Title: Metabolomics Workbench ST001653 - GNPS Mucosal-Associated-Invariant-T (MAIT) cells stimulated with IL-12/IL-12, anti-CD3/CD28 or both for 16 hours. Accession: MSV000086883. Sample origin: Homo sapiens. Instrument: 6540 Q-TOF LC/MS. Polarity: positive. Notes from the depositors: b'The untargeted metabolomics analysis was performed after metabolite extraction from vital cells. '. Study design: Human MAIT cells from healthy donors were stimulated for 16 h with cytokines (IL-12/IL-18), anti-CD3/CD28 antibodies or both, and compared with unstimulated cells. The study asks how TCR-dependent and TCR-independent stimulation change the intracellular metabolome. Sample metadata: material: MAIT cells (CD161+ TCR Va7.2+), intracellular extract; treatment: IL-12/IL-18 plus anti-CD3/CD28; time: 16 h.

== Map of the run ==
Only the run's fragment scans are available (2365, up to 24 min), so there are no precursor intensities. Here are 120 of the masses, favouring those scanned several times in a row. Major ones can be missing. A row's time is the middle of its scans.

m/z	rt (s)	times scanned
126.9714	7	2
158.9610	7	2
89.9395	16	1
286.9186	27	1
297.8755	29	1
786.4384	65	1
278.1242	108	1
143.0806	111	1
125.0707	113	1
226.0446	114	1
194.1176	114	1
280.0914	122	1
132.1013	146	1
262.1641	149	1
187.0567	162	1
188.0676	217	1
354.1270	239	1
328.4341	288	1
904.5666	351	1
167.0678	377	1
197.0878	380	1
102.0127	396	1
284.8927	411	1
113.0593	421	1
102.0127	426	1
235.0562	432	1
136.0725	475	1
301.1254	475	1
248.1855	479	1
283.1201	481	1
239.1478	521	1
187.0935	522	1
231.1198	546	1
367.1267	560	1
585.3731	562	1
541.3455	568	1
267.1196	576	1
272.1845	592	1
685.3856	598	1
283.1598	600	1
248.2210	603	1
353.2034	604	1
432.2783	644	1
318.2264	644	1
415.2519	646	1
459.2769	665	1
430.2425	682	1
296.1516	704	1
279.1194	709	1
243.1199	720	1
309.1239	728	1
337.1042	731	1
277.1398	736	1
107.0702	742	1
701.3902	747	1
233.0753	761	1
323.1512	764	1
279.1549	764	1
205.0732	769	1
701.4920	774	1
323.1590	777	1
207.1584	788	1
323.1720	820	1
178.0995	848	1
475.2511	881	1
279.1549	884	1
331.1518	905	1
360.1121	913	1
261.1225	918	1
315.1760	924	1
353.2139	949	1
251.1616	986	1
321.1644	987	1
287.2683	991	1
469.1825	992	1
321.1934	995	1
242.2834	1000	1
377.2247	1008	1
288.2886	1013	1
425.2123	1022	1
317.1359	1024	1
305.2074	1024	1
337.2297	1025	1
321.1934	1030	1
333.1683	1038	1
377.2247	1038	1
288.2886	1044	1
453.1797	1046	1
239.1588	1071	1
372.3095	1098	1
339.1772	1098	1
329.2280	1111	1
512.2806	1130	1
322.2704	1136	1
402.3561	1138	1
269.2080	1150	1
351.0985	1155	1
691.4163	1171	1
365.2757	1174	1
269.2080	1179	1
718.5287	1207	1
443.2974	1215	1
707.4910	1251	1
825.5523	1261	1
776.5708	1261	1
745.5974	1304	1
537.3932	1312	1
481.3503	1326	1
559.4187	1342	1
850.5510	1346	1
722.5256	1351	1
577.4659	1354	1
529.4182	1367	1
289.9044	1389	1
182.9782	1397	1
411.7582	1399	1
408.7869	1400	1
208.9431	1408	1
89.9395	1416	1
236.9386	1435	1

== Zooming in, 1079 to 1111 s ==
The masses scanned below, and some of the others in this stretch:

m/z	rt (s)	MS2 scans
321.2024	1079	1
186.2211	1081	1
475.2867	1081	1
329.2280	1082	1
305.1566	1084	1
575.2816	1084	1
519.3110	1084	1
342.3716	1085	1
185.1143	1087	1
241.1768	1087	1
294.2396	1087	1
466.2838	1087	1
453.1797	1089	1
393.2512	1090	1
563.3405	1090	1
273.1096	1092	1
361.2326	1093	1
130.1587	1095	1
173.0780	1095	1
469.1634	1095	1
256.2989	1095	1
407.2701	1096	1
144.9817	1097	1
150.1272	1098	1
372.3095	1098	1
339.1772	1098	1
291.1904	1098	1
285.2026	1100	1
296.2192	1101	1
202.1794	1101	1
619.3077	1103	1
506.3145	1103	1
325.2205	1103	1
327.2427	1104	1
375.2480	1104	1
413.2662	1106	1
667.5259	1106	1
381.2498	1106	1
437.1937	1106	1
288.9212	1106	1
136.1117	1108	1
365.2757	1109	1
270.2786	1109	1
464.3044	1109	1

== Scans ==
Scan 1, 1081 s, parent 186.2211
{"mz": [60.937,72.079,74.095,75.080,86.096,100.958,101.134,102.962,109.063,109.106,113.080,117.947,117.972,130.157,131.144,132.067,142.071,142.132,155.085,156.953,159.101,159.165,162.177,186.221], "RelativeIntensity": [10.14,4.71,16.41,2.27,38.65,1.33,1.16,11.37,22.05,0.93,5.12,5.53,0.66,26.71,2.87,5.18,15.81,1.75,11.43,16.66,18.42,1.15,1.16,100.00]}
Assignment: Composition C12H28N+; not identified further.

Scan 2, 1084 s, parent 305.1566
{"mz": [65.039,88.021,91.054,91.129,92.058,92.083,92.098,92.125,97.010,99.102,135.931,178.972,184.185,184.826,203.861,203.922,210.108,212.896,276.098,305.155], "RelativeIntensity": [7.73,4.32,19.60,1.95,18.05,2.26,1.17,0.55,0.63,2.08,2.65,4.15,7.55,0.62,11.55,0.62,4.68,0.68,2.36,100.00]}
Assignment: Formula: undetermined. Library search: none.

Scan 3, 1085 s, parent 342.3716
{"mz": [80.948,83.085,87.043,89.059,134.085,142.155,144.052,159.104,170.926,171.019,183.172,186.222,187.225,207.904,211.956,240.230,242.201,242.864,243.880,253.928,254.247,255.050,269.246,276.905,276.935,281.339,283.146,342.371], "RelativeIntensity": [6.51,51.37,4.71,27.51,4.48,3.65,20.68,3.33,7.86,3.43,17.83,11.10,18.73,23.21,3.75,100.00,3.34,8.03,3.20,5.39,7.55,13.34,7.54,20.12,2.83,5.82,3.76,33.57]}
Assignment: Tentative composition C22H48NO+. This scan alone may not settle the call. Much of the strong signal is not assigned to this ion.

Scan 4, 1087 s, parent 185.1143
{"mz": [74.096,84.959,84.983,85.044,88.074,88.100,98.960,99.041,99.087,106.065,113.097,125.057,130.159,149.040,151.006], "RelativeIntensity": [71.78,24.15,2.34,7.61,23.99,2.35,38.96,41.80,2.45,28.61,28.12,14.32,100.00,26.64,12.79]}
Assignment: Formula: undetermined. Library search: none.

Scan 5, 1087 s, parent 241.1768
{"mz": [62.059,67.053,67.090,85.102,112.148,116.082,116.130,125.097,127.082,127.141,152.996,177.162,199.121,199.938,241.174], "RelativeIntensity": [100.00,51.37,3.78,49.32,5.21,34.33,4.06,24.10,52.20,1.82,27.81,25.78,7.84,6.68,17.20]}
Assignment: Losses from the precursor: CH2O2 + H2O to 177.162. Formula: undetermined. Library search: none.

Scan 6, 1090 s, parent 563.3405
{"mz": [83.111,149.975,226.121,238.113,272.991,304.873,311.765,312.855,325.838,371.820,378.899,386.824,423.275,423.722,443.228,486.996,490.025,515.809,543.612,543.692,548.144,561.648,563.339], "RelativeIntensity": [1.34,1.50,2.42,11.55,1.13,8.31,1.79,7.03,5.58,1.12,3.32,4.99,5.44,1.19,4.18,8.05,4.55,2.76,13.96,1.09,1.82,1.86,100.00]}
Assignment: Composition C26H52NaO11+; not identified further. This ion alone may not settle the call.

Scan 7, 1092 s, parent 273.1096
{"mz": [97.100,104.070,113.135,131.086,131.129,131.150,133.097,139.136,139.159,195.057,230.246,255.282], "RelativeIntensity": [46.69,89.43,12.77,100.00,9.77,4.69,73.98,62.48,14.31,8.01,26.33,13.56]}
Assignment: Formula: undetermined. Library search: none.

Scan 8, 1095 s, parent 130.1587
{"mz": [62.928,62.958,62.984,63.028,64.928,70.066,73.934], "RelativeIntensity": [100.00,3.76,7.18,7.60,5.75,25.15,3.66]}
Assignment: Tentative composition C8H20N+. Much of the strong signal is not assigned to this ion.

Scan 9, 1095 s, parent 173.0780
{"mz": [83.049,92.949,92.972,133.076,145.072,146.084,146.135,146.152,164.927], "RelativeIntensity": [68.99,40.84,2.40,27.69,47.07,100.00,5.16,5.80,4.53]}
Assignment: Formula: undetermined. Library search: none.

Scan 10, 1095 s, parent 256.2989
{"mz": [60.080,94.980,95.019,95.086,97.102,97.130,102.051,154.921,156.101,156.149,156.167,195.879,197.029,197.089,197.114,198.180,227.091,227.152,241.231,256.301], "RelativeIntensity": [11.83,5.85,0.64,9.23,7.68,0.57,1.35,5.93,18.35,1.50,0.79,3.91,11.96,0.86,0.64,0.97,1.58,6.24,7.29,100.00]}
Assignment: Formula: undetermined. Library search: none.

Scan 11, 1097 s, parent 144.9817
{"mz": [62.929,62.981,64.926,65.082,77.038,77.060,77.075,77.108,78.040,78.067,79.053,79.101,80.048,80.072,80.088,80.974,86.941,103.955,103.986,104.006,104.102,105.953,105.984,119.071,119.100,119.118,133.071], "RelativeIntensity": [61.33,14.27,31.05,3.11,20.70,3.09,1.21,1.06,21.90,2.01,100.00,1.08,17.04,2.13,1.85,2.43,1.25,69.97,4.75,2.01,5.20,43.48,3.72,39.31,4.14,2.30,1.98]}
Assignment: Likely inorganic or metal-containing ion. Confidence 0.80.

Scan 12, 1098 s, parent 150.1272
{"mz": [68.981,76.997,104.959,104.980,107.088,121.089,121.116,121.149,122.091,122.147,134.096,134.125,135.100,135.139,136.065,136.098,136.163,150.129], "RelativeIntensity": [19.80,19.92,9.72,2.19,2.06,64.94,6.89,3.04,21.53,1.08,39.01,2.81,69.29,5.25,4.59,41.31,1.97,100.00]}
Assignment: Tentative composition C10H16N+.

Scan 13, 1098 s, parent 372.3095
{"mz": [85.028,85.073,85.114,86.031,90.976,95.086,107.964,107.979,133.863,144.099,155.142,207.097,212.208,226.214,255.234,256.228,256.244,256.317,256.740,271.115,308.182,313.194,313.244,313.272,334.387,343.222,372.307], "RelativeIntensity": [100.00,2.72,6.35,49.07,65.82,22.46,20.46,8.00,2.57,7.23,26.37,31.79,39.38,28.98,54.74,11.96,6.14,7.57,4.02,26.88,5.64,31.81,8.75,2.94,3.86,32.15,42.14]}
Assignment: Tentative composition C21H42NO4+. Much of the strong signal is not assigned to this ion.

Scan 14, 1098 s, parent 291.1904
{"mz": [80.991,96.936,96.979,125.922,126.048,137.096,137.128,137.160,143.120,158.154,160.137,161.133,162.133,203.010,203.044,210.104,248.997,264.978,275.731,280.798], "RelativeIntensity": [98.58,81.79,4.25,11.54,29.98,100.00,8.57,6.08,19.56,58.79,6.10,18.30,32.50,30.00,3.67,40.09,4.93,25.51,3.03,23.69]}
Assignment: Formula: undetermined. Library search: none.

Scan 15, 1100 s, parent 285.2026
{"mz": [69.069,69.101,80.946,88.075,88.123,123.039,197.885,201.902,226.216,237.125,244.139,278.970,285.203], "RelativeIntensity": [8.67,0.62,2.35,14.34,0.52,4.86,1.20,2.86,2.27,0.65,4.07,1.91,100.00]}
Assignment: Formula: undetermined. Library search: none.

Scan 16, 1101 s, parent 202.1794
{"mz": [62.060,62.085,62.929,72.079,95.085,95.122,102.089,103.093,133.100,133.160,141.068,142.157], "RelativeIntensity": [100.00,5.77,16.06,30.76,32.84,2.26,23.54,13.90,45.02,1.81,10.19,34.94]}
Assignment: Composition C11H24NO2+; not identified further.

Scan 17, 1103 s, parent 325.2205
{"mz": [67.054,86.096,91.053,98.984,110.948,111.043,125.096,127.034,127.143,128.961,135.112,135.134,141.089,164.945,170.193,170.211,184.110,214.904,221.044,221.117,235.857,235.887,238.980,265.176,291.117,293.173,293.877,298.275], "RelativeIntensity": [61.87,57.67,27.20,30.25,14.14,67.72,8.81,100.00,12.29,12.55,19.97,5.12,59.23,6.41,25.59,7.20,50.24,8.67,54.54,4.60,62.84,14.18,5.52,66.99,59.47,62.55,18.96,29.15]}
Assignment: Formula: undetermined. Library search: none.

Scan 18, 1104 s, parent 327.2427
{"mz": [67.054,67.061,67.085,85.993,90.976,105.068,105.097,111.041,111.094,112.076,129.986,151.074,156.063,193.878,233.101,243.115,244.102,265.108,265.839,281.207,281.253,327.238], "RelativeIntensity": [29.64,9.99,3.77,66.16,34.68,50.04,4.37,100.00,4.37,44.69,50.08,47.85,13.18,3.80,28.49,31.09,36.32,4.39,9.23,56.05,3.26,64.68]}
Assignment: Formula: undetermined. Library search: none.

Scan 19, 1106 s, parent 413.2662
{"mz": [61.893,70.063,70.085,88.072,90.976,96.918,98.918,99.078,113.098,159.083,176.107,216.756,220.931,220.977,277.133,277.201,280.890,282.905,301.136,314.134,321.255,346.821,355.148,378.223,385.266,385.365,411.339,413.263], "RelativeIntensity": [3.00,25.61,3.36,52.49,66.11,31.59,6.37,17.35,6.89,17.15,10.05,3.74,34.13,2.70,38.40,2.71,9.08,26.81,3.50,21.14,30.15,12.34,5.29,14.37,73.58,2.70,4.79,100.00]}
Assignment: Tentative composition C24H38NaO4+. This scan alone may not settle the call.

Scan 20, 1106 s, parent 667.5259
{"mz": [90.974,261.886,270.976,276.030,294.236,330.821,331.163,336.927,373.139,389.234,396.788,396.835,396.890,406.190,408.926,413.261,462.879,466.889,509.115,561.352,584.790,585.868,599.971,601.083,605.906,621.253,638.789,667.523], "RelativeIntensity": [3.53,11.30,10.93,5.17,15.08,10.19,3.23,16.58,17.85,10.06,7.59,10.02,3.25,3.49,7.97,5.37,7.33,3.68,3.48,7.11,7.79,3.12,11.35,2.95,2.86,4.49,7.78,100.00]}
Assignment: Likely inorganic or metal-containing ion. Confidence 0.65.

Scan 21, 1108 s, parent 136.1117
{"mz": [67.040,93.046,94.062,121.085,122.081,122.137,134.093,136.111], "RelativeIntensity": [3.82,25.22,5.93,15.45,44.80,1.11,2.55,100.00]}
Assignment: Composition C9H14N+; not identified further. This scan alone may not settle the call.

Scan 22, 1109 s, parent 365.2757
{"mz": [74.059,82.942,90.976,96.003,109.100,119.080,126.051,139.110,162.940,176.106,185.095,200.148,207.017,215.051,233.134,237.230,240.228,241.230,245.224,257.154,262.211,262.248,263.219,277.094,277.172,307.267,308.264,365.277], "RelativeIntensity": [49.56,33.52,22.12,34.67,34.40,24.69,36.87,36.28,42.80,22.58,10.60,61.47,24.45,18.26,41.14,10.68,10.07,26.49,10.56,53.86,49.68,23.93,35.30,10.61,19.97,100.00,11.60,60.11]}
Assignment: Tentative composition C19H38N2NaO3+. This scan alone may not settle the call. Much of the strong signal is not assigned to this ion.

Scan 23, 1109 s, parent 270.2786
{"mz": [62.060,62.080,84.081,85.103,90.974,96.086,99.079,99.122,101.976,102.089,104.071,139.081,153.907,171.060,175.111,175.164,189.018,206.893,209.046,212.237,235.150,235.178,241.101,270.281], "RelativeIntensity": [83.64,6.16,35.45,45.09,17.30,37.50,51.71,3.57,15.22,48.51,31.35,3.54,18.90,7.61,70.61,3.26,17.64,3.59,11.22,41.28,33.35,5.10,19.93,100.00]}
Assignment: Tentative composition C17H36NO+. Much of the strong signal is not assigned to this ion.

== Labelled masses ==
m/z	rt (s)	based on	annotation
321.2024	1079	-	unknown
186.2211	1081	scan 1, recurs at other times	probably C12H28N+ (perhaps background, or a peak's tail)
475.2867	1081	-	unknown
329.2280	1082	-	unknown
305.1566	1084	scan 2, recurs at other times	unknown (perhaps background, or a peak's tail)
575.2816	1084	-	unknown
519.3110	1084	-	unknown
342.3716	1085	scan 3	tentatively C22H48NO+ (the spectrum may be mixed)
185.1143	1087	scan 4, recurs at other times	unknown (perhaps background, or a peak's tail)
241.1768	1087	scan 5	unknown
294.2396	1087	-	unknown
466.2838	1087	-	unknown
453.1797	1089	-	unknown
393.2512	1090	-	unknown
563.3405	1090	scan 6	probably C26H52NaO11+
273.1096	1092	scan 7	unknown
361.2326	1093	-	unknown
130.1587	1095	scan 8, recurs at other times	tentatively C8H20N+ (the spectrum may be mixed) (perhaps background, or a peak's tail)
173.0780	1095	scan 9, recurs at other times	unknown (perhaps background, or a peak's tail)
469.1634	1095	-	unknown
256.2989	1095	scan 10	unknown
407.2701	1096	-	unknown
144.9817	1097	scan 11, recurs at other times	probably an inorganic or metal-containing ion (perhaps background, or a peak's tail)
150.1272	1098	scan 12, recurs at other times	tentatively C10H16N+ (perhaps background, or a peak's tail)
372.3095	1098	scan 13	tentatively C21H42NO4+ (the spectrum may be mixed)
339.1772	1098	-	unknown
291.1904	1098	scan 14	unknown
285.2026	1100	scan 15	unknown
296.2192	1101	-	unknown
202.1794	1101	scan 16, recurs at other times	probably C11H24NO2+ (perhaps background, or a peak's tail)
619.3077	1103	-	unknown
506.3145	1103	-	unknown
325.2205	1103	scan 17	unknown
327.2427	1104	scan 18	unknown
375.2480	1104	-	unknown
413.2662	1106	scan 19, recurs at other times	tentatively C24H38NaO4+ (perhaps background, or a peak's tail)
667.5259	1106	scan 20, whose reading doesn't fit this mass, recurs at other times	unknown (perhaps background, or a peak's tail)
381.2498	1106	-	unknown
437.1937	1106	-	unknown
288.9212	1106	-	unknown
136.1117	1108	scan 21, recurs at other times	probably C9H14N+ (perhaps background, or a peak's tail)
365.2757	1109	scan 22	tentatively C19H38N2NaO3+ (the spectrum may be mixed)
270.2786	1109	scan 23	tentatively C17H36NO+ (the spectrum may be mixed)
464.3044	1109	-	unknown